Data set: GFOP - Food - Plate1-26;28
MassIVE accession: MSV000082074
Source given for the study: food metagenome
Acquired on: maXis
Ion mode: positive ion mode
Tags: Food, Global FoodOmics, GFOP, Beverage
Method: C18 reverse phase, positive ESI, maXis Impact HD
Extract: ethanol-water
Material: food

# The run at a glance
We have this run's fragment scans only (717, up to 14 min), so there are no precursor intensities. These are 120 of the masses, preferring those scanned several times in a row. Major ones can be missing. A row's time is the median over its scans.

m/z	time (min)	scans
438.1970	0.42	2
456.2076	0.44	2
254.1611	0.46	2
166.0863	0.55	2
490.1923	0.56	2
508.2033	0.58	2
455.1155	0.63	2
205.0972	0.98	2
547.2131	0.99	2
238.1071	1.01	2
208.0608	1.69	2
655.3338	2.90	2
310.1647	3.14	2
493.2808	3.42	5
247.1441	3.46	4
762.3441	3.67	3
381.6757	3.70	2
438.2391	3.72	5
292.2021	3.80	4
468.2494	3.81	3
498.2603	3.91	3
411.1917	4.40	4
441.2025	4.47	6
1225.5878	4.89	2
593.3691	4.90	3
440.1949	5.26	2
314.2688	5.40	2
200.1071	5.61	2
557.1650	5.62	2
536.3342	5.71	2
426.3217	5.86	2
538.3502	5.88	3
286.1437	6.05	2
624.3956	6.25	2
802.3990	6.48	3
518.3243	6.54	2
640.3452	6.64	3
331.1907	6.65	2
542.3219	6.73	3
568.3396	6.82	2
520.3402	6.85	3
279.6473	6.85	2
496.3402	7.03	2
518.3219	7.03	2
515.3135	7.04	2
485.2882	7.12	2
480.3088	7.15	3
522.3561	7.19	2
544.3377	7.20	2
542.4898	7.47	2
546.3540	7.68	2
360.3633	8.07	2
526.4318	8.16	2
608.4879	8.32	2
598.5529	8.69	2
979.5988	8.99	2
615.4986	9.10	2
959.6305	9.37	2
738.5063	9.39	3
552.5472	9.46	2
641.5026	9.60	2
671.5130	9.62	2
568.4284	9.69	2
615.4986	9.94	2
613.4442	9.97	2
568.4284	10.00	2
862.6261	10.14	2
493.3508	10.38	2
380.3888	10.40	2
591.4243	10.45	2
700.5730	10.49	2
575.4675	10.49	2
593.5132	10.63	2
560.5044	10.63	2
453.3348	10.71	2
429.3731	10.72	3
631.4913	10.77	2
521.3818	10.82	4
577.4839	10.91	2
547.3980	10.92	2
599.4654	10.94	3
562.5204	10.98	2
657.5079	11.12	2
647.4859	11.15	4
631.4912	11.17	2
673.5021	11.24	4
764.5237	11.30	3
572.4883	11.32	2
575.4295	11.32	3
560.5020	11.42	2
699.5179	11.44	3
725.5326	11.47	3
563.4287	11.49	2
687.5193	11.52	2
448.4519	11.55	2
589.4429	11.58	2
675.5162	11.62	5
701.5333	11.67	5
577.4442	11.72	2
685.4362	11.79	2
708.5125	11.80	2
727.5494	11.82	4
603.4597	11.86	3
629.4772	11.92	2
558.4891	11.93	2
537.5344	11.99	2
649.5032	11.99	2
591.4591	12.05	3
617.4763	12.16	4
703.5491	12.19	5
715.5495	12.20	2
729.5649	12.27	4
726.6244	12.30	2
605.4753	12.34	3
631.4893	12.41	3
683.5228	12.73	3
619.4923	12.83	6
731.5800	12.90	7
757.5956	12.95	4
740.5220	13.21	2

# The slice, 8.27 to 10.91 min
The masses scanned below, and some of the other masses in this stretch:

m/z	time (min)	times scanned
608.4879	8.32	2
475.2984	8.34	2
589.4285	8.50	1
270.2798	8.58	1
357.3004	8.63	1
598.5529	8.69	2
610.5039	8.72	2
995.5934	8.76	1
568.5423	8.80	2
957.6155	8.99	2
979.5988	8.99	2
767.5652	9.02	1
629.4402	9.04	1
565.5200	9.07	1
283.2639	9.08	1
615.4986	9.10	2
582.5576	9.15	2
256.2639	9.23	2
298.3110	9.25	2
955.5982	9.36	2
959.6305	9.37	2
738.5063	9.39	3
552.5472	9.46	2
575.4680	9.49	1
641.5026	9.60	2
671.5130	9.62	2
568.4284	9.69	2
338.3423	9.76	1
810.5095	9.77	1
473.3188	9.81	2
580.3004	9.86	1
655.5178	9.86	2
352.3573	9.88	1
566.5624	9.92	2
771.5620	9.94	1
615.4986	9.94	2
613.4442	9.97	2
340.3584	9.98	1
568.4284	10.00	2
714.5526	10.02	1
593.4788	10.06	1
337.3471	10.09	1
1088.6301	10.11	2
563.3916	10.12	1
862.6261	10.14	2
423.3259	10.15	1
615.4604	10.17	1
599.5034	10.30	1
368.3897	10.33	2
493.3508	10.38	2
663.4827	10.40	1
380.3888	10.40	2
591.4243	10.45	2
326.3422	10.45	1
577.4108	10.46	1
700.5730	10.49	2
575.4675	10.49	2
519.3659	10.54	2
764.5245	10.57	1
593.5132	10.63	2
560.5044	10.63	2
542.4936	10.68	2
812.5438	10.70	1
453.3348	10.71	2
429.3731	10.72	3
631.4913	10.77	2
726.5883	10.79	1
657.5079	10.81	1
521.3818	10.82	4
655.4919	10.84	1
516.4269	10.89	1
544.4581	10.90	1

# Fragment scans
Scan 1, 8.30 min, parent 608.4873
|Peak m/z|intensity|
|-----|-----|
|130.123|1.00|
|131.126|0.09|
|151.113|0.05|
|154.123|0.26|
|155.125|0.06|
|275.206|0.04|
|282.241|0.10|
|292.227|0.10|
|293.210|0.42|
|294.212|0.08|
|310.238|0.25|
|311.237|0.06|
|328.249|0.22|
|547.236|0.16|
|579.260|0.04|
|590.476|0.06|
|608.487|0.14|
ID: By mass alone: 154.123 C9H16NO+, 130.123 C7H16NO+.

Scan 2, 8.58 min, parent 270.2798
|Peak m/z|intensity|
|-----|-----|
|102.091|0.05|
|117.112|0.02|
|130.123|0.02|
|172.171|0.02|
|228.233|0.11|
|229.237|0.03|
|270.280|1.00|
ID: Ion C17H36NO+, likely [M+H]+ of C17H35NO; structure open. (p = 0.92).
Assigned peaks:
- m/z 102.091 C5H12NO+
- m/z 130.123 C7H16NO+
- m/z 228.233 C14H30NO+ (C3H6 lost)
- m/z 270.280 C17H36NO+ (precursor)

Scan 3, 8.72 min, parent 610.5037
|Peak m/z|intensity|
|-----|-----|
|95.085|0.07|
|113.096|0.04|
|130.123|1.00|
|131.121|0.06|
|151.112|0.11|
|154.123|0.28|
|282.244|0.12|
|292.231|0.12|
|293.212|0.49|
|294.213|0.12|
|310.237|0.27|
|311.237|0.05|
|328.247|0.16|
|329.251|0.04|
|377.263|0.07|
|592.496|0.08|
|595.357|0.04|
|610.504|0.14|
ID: Tentative composition C36H68NO6+. (p = 0.84).
Assigned peaks:
- m/z 95.085 C7H11+
- m/z 113.096 C7H13O+
- m/z 130.123 C7H16NO+
- m/z 151.112 C10H15O+
- m/z 154.123 C9H16NO+
- m/z 282.244 C17H32NO2+
- m/z 293.212 C18H29O3+
- m/z 310.237 C18H32NO3+
- m/z 311.237 C22H31O+
- m/z 592.496 C36H66NO5+ (H2O lost)
- m/z 610.504 C36H68NO6+ (precursor)

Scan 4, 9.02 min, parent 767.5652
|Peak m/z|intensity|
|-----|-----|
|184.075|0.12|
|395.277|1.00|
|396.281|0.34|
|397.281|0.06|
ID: Tentative composition C42H80NaO10+. (p = 0.74).
Assigned peaks:
- m/z 395.277 C21H40NaO5+

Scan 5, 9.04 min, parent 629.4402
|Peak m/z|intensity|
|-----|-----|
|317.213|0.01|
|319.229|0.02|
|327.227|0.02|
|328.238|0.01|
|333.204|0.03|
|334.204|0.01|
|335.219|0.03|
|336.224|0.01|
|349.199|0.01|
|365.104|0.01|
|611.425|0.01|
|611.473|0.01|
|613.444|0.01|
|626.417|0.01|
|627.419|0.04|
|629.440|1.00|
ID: Tentative composition C36H62NaO7+.

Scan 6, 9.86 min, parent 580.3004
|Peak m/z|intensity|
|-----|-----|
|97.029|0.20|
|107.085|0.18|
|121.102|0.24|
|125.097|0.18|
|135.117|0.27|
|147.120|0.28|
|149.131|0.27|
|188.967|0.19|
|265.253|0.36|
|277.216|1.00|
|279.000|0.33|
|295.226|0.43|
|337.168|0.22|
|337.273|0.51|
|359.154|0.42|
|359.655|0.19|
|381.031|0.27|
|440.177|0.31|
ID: By mass alone: 135.117 C10H15+, 125.097 C8H13O+.

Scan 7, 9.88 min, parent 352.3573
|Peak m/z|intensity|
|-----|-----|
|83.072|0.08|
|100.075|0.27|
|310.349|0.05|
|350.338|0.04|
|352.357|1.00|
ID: Tentative composition C23H46NO+. (p = 0.51).
Assigned peaks:
- m/z 100.075 C5H10NO+
- m/z 352.357 C23H46NO+ (precursor)

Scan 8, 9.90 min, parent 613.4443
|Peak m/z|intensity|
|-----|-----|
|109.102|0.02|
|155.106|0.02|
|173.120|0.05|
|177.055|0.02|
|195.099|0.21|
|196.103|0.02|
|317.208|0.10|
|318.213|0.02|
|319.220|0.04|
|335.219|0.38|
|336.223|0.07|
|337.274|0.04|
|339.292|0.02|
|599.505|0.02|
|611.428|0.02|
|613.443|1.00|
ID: Tentative composition C36H62NaO6+. (p = 0.78).
Assigned peaks:
- m/z 109.102 C8H13+
- m/z 155.106 C9H15O2+
- m/z 177.055 C10H9O3+
- m/z 195.099 C9H16NaO3+
- m/z 317.208 C18H30NaO3+
- m/z 335.219 C18H32NaO4+
- m/z 337.274 C21H37O3+
- m/z 613.443 C36H62NaO6+ (precursor)

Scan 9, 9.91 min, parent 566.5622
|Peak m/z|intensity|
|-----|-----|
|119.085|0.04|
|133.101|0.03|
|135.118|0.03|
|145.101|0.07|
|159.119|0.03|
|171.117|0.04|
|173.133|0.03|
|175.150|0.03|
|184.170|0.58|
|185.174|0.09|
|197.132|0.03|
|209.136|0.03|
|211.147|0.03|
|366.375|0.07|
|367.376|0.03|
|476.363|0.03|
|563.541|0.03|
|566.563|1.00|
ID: Ion C35H72N3O2+, likely [M+H]+ of C35H71N3O2; structure open. A better scan would help confirm this. (p = 0.73).
Assigned peaks:
- m/z 119.085 C9H11+
- m/z 133.101 C10H13+
- m/z 135.118 C10H15+
- m/z 145.101 C11H13+
- m/z 171.117 C13H15+
- m/z 173.133 C13H17+
- m/z 184.170 C11H22NO+
- m/z 197.132 C15H17+
- m/z 211.147 C16H19+
- m/z 366.375 C24H48NO+
- m/z 566.563 C35H72N3O2+ (precursor)
Candidates for C35H71N3O2 [M+H]+, with the chance of each:
- CCCCCCCCCCCCCCCCCCCC(=O)NCCCCNCCCNC(=O)CCCCCCC (in silico): 10%
- not listed: 90%

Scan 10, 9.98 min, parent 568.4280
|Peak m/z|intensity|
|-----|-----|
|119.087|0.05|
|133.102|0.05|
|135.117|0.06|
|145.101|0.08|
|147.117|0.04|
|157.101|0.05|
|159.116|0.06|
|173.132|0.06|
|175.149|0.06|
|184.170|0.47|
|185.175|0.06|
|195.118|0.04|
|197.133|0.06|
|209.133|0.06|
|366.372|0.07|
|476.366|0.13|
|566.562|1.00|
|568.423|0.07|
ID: By mass alone: 173.132 C13H17+, 145.101 C11H13+, 135.117 C10H15+.

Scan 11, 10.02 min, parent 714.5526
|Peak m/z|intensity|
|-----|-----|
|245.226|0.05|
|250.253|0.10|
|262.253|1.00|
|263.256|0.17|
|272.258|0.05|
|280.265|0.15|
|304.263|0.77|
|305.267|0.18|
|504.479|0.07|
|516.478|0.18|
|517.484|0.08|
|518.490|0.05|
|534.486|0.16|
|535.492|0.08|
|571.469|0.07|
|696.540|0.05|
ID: Tentatively the lipid HexCer 34:2;O3 (C40H75NO9, [M+H]+). (p = 0.50).
Assigned peaks:
- m/z 245.226 C18H29+
- m/z 250.253 C17H32N+
- m/z 262.253 C18H32N+
- m/z 272.258 C16H34NO2+
- m/z 304.263 C20H34NO+
- m/z 504.479 C33H62NO2+
- m/z 516.478 C34H62NO2+
- m/z 696.540 C40H74NO8+ (H2O lost)

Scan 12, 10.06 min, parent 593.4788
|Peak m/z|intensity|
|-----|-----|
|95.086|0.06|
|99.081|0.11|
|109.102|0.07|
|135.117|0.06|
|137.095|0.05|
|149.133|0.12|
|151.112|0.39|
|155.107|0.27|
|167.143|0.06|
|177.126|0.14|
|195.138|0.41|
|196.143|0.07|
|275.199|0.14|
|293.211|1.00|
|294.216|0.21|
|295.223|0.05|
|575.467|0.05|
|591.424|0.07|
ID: By mass alone: 167.143 C11H19O+, 155.107 C9H15O2+, 151.112 C10H15O+, 135.117 C10H15+, 99.081 C6H11O+.

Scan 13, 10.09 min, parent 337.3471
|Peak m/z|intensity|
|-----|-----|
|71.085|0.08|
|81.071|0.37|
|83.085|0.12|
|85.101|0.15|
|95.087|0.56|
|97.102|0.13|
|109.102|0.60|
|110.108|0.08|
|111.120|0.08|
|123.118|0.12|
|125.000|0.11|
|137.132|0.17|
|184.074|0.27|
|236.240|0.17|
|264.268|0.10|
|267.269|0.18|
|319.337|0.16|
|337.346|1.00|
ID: Losses from the precursor: H2O to 319.337. By mass alone: 137.132 C10H17+, 109.102 C8H13+, 85.101 C6H13+, 71.085 C5H11+.

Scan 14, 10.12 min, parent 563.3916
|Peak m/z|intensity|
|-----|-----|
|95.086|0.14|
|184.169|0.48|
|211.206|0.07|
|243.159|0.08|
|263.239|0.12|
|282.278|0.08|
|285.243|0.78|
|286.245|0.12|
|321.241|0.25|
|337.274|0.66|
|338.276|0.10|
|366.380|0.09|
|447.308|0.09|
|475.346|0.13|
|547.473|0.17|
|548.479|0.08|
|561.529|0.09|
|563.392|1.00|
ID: By mass alone: 95.086 C7H11+.

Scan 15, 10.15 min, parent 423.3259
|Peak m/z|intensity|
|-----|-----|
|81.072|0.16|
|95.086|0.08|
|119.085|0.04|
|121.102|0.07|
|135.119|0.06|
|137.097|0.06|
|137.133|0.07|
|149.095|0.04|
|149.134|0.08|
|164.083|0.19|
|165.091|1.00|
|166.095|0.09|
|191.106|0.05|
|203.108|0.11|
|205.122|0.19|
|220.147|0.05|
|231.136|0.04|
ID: Tentative composition C29H43O2+. (p = 0.69). Likely class: Prenol lipids.
Assigned peaks:
- m/z 95.086 C7H11+
- m/z 119.085 C9H11+
- m/z 121.102 C9H13+
- m/z 137.097 C9H13O+
- m/z 137.133 C10H17+
- m/z 164.083 C10H12O2+•
- m/z 165.091 C10H13O2+
- m/z 191.106 C12H15O2+
- m/z 205.122 C13H17O2+
Candidates, with the chance of each:
- Vatiquinone, CC(C)=CCCC(C)=CCCC(C)=CCCC(C)(O)CCC1=C(C)C(=O)C(C)=C(C)C1=O as [M+H-H2O]+: 7%
- CC(C=CC1C(C)CCCC1(C)C)=CC=CC1(C)CCc2c(C)c(O)c(C)c(C)c2O1 as [M+H]+: 6%
- CC(C)=CCCC(C)=CCCC(C)=CC=CC1(C)CCc2c(C)c(O)c(C)c(C)c2O1 as [M+H]+ (in silico): 4%
- not listed: 83%

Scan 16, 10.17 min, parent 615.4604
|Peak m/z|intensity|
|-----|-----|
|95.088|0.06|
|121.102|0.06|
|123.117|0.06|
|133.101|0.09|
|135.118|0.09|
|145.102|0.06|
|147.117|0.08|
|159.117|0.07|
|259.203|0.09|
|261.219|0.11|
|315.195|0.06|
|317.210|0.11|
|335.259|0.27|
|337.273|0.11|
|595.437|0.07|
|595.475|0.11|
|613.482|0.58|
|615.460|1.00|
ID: Tentative composition C36H64NaO6+. The call may need more than this one scan. (p = 0.54).
Assigned peaks:
- m/z 121.102 C9H13+
- m/z 123.117 C9H15+
- m/z 133.101 C10H13+
- m/z 135.118 C10H15+
- m/z 145.102 C11H13+
- m/z 147.117 C11H15+
- m/z 159.117 C12H15+
- m/z 259.203 C16H28NaO+
- m/z 261.219 C16H30NaO+
- m/z 317.210 C18H30NaO3+
- m/z 335.259 C21H35O3+
- m/z 337.273 C21H37O3+
- m/z 615.460 C36H64NaO6+ (precursor)

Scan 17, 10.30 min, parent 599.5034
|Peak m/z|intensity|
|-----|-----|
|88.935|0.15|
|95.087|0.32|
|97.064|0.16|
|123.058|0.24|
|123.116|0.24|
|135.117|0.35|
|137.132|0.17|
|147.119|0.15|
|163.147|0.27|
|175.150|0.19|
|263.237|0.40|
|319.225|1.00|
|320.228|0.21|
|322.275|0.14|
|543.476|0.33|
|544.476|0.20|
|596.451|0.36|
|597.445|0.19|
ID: Tentative composition C39H67O4+.

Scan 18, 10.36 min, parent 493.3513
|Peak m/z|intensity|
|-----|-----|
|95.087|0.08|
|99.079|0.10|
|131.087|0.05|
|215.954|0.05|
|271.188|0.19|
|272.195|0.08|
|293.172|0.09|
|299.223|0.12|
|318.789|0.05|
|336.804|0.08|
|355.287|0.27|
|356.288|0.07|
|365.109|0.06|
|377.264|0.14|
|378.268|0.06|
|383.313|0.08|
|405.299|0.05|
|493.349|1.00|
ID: The ion is C27H50NaO6+. A better scan would help confirm this.

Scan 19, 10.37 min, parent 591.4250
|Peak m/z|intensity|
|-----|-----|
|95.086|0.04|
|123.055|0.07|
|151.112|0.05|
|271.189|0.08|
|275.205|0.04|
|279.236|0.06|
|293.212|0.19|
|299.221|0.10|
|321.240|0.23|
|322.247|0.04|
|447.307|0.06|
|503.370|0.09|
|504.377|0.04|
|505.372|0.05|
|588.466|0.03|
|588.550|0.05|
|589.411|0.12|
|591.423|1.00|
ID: Ion C33H60NaO7+, likely [M+Na]+ of C33H60O7; structure open. A better scan would help confirm this. (p = 0.71).
Assigned peaks:
- m/z 95.086 C7H11+
- m/z 151.112 C10H15O+
- m/z 271.189 C13H28NaO4+
- m/z 293.212 C18H29O3+
- m/z 299.221 C17H31O4+
- m/z 321.240 C18H34NaO3+
- m/z 503.370 C29H52NaO5+ (C4H8O2 lost)
- m/z 591.423 C33H60NaO7+ (precursor)

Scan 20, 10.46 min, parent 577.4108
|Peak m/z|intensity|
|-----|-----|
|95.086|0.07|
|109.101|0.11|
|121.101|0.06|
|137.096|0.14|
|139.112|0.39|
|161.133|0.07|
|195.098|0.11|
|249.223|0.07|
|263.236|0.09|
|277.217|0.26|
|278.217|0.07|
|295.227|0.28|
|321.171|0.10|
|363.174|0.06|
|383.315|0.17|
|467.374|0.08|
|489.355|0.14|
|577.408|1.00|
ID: Tentative composition C34H57O7+. (p = 0.83).
Assigned peaks:
- m/z 95.086 C7H11+
- m/z 109.101 C8H13+
- m/z 121.101 C9H13+
- m/z 137.096 C9H13O+
- m/z 139.112 C9H15O+
- m/z 161.133 C12H17+
- m/z 277.217 C18H29O2+
- m/z 295.227 C18H31O3+
- m/z 321.171 C18H25O5+
- m/z 383.315 C23H43O4+
- m/z 467.374 C28H51O5+
- m/z 577.408 C34H57O7+ (precursor)

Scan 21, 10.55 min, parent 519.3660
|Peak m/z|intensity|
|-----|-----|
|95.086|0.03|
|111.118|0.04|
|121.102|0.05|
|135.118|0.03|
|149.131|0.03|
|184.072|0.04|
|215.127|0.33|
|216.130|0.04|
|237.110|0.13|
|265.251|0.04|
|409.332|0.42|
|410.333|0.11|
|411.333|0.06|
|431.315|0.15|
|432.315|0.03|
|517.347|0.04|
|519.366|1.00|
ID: Tentative composition C29H52NaO6+.
Assigned peaks:
- m/z 95.086 C7H11+
- m/z 111.118 C8H15+
- m/z 121.102 C9H13+
- m/z 135.118 C10H15+
- m/z 215.127 C11H19O4+
- m/z 237.110 C11H18NaO4+
- m/z 265.251 C16H34NaO+
- m/z 409.332 C25H45O4+
- m/z 519.366 C29H52NaO6+ (precursor)

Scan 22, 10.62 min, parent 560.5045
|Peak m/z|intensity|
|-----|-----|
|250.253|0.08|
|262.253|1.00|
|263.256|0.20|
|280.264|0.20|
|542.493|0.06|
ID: Tentatively the lipid Cer 36:4;O2 (C36H65NO3, [M+H]+). (p = 0.51).
Assigned peaks:
- m/z 250.253 C17H32N+
- m/z 262.253 C18H32N+
- m/z 280.264 C18H34NO+
- m/z 542.493 C36H64NO2+ (H2O lost)

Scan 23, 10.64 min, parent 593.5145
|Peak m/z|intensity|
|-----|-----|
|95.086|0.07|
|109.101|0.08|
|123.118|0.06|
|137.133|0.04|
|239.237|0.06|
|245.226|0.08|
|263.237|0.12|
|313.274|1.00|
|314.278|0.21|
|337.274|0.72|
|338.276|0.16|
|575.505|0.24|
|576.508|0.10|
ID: Tentative composition C37H69O5+.
Assigned peaks:
- m/z 95.086 C7H11+
- m/z 109.101 C8H13+
- m/z 123.118 C9H15+
- m/z 137.133 C10H17+
- m/z 239.237 C16H31O+
- m/z 245.226 C18H29+
- m/z 263.237 C18H31O+
- m/z 313.274 C19H37O3+
- m/z 337.274 C21H37O3+
- m/z 575.505 C37H67O4+ (H2O lost)

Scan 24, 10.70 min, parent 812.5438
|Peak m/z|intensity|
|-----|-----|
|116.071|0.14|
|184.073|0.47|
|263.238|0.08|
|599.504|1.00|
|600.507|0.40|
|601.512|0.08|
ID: Tentative composition C44H79NO10P+. (p = 0.89).
Assigned peaks:
- m/z 116.071 C5H10NO2+
- m/z 184.073 C5H15NO4P+
- m/z 263.238 C18H31O+
- m/z 599.504 C39H67O4+

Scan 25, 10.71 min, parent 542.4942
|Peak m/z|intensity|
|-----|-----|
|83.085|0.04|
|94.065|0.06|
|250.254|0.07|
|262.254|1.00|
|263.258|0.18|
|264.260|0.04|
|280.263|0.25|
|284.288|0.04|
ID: Appears at about the same time as scan 22, and the two masses fit one molecule, C36H65NO3, as [M+H]+ there and [M+H-H2O]+ here. Tentatively the lipid Cer 36:4;O2 (C36H65NO3, [M+H-H2O]+). (p = 0.61).
Assigned peaks:
- m/z 83.085 C6H11+
- m/z 94.065 C6H8N+
- m/z 250.254 C17H32N+
- m/z 262.254 C18H32N+

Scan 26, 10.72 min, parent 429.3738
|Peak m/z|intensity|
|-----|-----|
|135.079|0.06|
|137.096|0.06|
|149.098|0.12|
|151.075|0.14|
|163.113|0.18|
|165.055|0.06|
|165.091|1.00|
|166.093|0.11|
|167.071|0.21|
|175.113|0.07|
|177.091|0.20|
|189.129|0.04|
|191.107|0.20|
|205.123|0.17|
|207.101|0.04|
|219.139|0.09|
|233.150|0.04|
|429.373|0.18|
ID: Tentative composition C29H49O2+. (p = 0.58).
Assigned peaks:
- m/z 137.096 C9H13O+
- m/z 151.075 C9H11O2+
- m/z 163.113 C11H15O+
- m/z 165.091 C10H13O2+
- m/z 175.113 C12H15O+
- m/z 177.091 C11H13O2+
- m/z 189.129 C13H17O+
- m/z 191.107 C12H15O2+
- m/z 205.123 C13H17O2+
- m/z 429.373 C29H49O2+ (precursor)

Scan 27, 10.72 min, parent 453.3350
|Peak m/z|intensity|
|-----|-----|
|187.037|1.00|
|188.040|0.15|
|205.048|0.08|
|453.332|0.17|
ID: Tentative composition C28H46NaO3+. (p = 0.58).
Assigned peaks:
- m/z 187.037 C9H8NaO3+
- m/z 453.332 C28H46NaO3+ (precursor)
Candidates for C28H46O3 [M+Na]+, with the chance of each:
- Cc1c(O)cc2c(c1C=O)OC(C)(CCCC(C)CCCC(C)CCCC(C)C)CC2: 11%
- Cc1cc(O)c(C=O)c2c1OC(C)(CCCC(C)CCCC(C)CCCC(C)C)CC2: 10%
- CC(=O)c1c(O)ccc2c1OC(C)(CCCC(C)CCCC(C)CCCC(C)C)CC2: 6%
- CC(=O)c1cc2c(cc1O)OC(C)(CCCC(C)CCCC(C)CCCC(C)C)CC2: 4%
- not listed: 69%

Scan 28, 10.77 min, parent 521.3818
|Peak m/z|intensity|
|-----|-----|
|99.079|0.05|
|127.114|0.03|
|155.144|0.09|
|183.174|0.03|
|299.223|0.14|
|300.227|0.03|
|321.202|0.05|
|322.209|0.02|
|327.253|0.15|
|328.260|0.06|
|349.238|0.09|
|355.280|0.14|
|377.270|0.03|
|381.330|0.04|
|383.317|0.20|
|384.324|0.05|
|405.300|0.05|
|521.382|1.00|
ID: Ion C29H54NaO6+, likely [M+Na]+ of C29H54O6; structure open. A better scan would help confirm this. (p = 0.92).
Assigned peaks:
- m/z 155.144 C10H19O+
- m/z 183.174 C12H23O+
- m/z 299.223 C17H31O4+
- m/z 327.253 C19H35O4+
- m/z 383.317 C23H43O4+
- m/z 521.382 C29H54NaO6+ (precursor)

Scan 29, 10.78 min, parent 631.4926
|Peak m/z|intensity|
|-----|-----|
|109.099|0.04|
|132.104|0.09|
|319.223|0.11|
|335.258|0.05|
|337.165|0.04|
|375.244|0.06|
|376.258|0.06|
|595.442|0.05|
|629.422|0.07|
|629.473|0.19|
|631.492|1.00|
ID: The ion is C37H68NaO6+. A better scan would help confirm this.

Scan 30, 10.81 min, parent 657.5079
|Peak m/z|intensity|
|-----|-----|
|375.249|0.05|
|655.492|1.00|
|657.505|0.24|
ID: The ion is C39H70NaO6+.

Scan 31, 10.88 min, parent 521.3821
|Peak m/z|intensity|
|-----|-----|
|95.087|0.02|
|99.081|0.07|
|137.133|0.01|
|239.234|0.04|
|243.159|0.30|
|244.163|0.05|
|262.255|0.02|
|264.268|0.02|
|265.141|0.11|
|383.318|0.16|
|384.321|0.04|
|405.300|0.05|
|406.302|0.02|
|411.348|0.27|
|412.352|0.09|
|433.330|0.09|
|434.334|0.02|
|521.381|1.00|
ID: Tentative composition C29H54NaO6+.
Assigned peaks:
- m/z 99.081 C6H11O+
- m/z 137.133 C10H17+
- m/z 243.159 C13H23O4+
- m/z 265.141 C13H22NaO4+
- m/z 411.348 C25H47O4+
- m/z 433.330 C25H46NaO4+ (C4H8O2 lost)
- m/z 521.381 C29H54NaO6+ (precursor)

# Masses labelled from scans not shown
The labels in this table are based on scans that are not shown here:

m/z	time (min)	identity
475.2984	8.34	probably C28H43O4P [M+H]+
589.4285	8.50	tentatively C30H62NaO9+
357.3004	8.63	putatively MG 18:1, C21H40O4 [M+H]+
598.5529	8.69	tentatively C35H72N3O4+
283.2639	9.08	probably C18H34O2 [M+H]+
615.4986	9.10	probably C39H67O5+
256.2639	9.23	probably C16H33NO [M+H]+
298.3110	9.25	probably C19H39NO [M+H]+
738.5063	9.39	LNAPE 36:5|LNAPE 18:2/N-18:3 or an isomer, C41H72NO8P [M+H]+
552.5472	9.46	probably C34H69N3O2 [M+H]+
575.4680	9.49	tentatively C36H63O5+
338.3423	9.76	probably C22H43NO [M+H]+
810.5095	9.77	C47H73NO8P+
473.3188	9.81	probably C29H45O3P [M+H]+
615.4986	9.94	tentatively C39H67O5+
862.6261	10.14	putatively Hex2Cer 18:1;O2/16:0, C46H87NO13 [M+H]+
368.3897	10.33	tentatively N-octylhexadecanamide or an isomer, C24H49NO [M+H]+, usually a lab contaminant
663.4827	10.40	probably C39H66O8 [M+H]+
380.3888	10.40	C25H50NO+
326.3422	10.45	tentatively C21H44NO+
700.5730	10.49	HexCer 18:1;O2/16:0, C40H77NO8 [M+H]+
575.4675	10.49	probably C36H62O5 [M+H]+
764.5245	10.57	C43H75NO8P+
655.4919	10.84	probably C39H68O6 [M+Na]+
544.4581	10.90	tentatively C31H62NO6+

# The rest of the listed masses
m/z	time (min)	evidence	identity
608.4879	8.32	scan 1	unlabelled
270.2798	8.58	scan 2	probably C17H35NO [M+H]+
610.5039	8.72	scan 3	tentatively C36H68NO6+
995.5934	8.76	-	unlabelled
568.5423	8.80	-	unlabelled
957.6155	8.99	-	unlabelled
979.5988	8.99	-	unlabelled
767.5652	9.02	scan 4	tentatively C42H80NaO10+
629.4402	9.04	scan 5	tentatively C36H62NaO7+
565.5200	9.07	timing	probably [2M+H]+ of the molecule that gives 283.2639 (C18H34O2)
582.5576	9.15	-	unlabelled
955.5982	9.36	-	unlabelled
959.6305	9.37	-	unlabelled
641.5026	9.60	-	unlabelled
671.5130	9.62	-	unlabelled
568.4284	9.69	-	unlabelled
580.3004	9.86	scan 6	unlabelled
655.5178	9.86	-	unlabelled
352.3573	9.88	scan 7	tentatively C23H46NO+
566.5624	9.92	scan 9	probably C35H71N3O2 [M+H]+
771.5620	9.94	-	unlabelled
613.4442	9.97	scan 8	tentatively C36H62NaO6+
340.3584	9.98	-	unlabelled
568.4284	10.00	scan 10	unlabelled
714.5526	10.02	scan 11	tentatively HexCer 34:2;O3, C40H75NO9 [M+H]+
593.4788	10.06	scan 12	unlabelled
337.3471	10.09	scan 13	unlabelled
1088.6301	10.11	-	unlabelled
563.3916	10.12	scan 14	unlabelled
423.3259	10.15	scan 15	tentatively C29H43O2+
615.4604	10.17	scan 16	tentatively C36H64NaO6+
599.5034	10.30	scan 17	tentatively C39H67O4+
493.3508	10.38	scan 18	probably C27H50NaO6+
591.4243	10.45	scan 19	probably C33H60O7 [M+Na]+
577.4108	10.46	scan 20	tentatively C34H57O7+
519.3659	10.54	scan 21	tentatively C29H52NaO6+
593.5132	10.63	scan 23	tentatively C37H69O5+
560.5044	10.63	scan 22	tentatively Cer 36:4;O2, C36H65NO3 [M+H]+
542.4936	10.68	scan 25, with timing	probably [M+H-H2O]+ of the molecule that gives 560.5044 (tentatively Cer 36:4;O2)
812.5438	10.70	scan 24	tentatively C44H79NO10P+
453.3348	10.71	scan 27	tentatively C28H46NaO3+
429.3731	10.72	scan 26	tentatively C29H49O2+
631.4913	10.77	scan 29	probably C37H68NaO6+
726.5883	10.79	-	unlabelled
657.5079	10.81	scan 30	probably C39H70NaO6+
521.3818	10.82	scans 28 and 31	probably C29H54O6 [M+Na]+
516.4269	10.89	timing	probably [M+NH4]+ of the molecule that gives 521.3818 (C29H54O6)

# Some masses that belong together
- At 9.08 min, 2 masses probably come from one molecule, C18H34O2: 283.2639 [M+H]+ and 565.5200 [2M+H]+.
- At 10.63 min, 2 masses probably come from one molecule, tentatively Cer 36:4;O2 (C36H65NO3): 560.5044 [M+H]+ and 542.4936 [M+H-H2O]+.
- At 10.82 min, 2 masses probably come from one molecule, C29H54O6: 521.3818 [M+Na]+ and 516.4269 [M+NH4]+.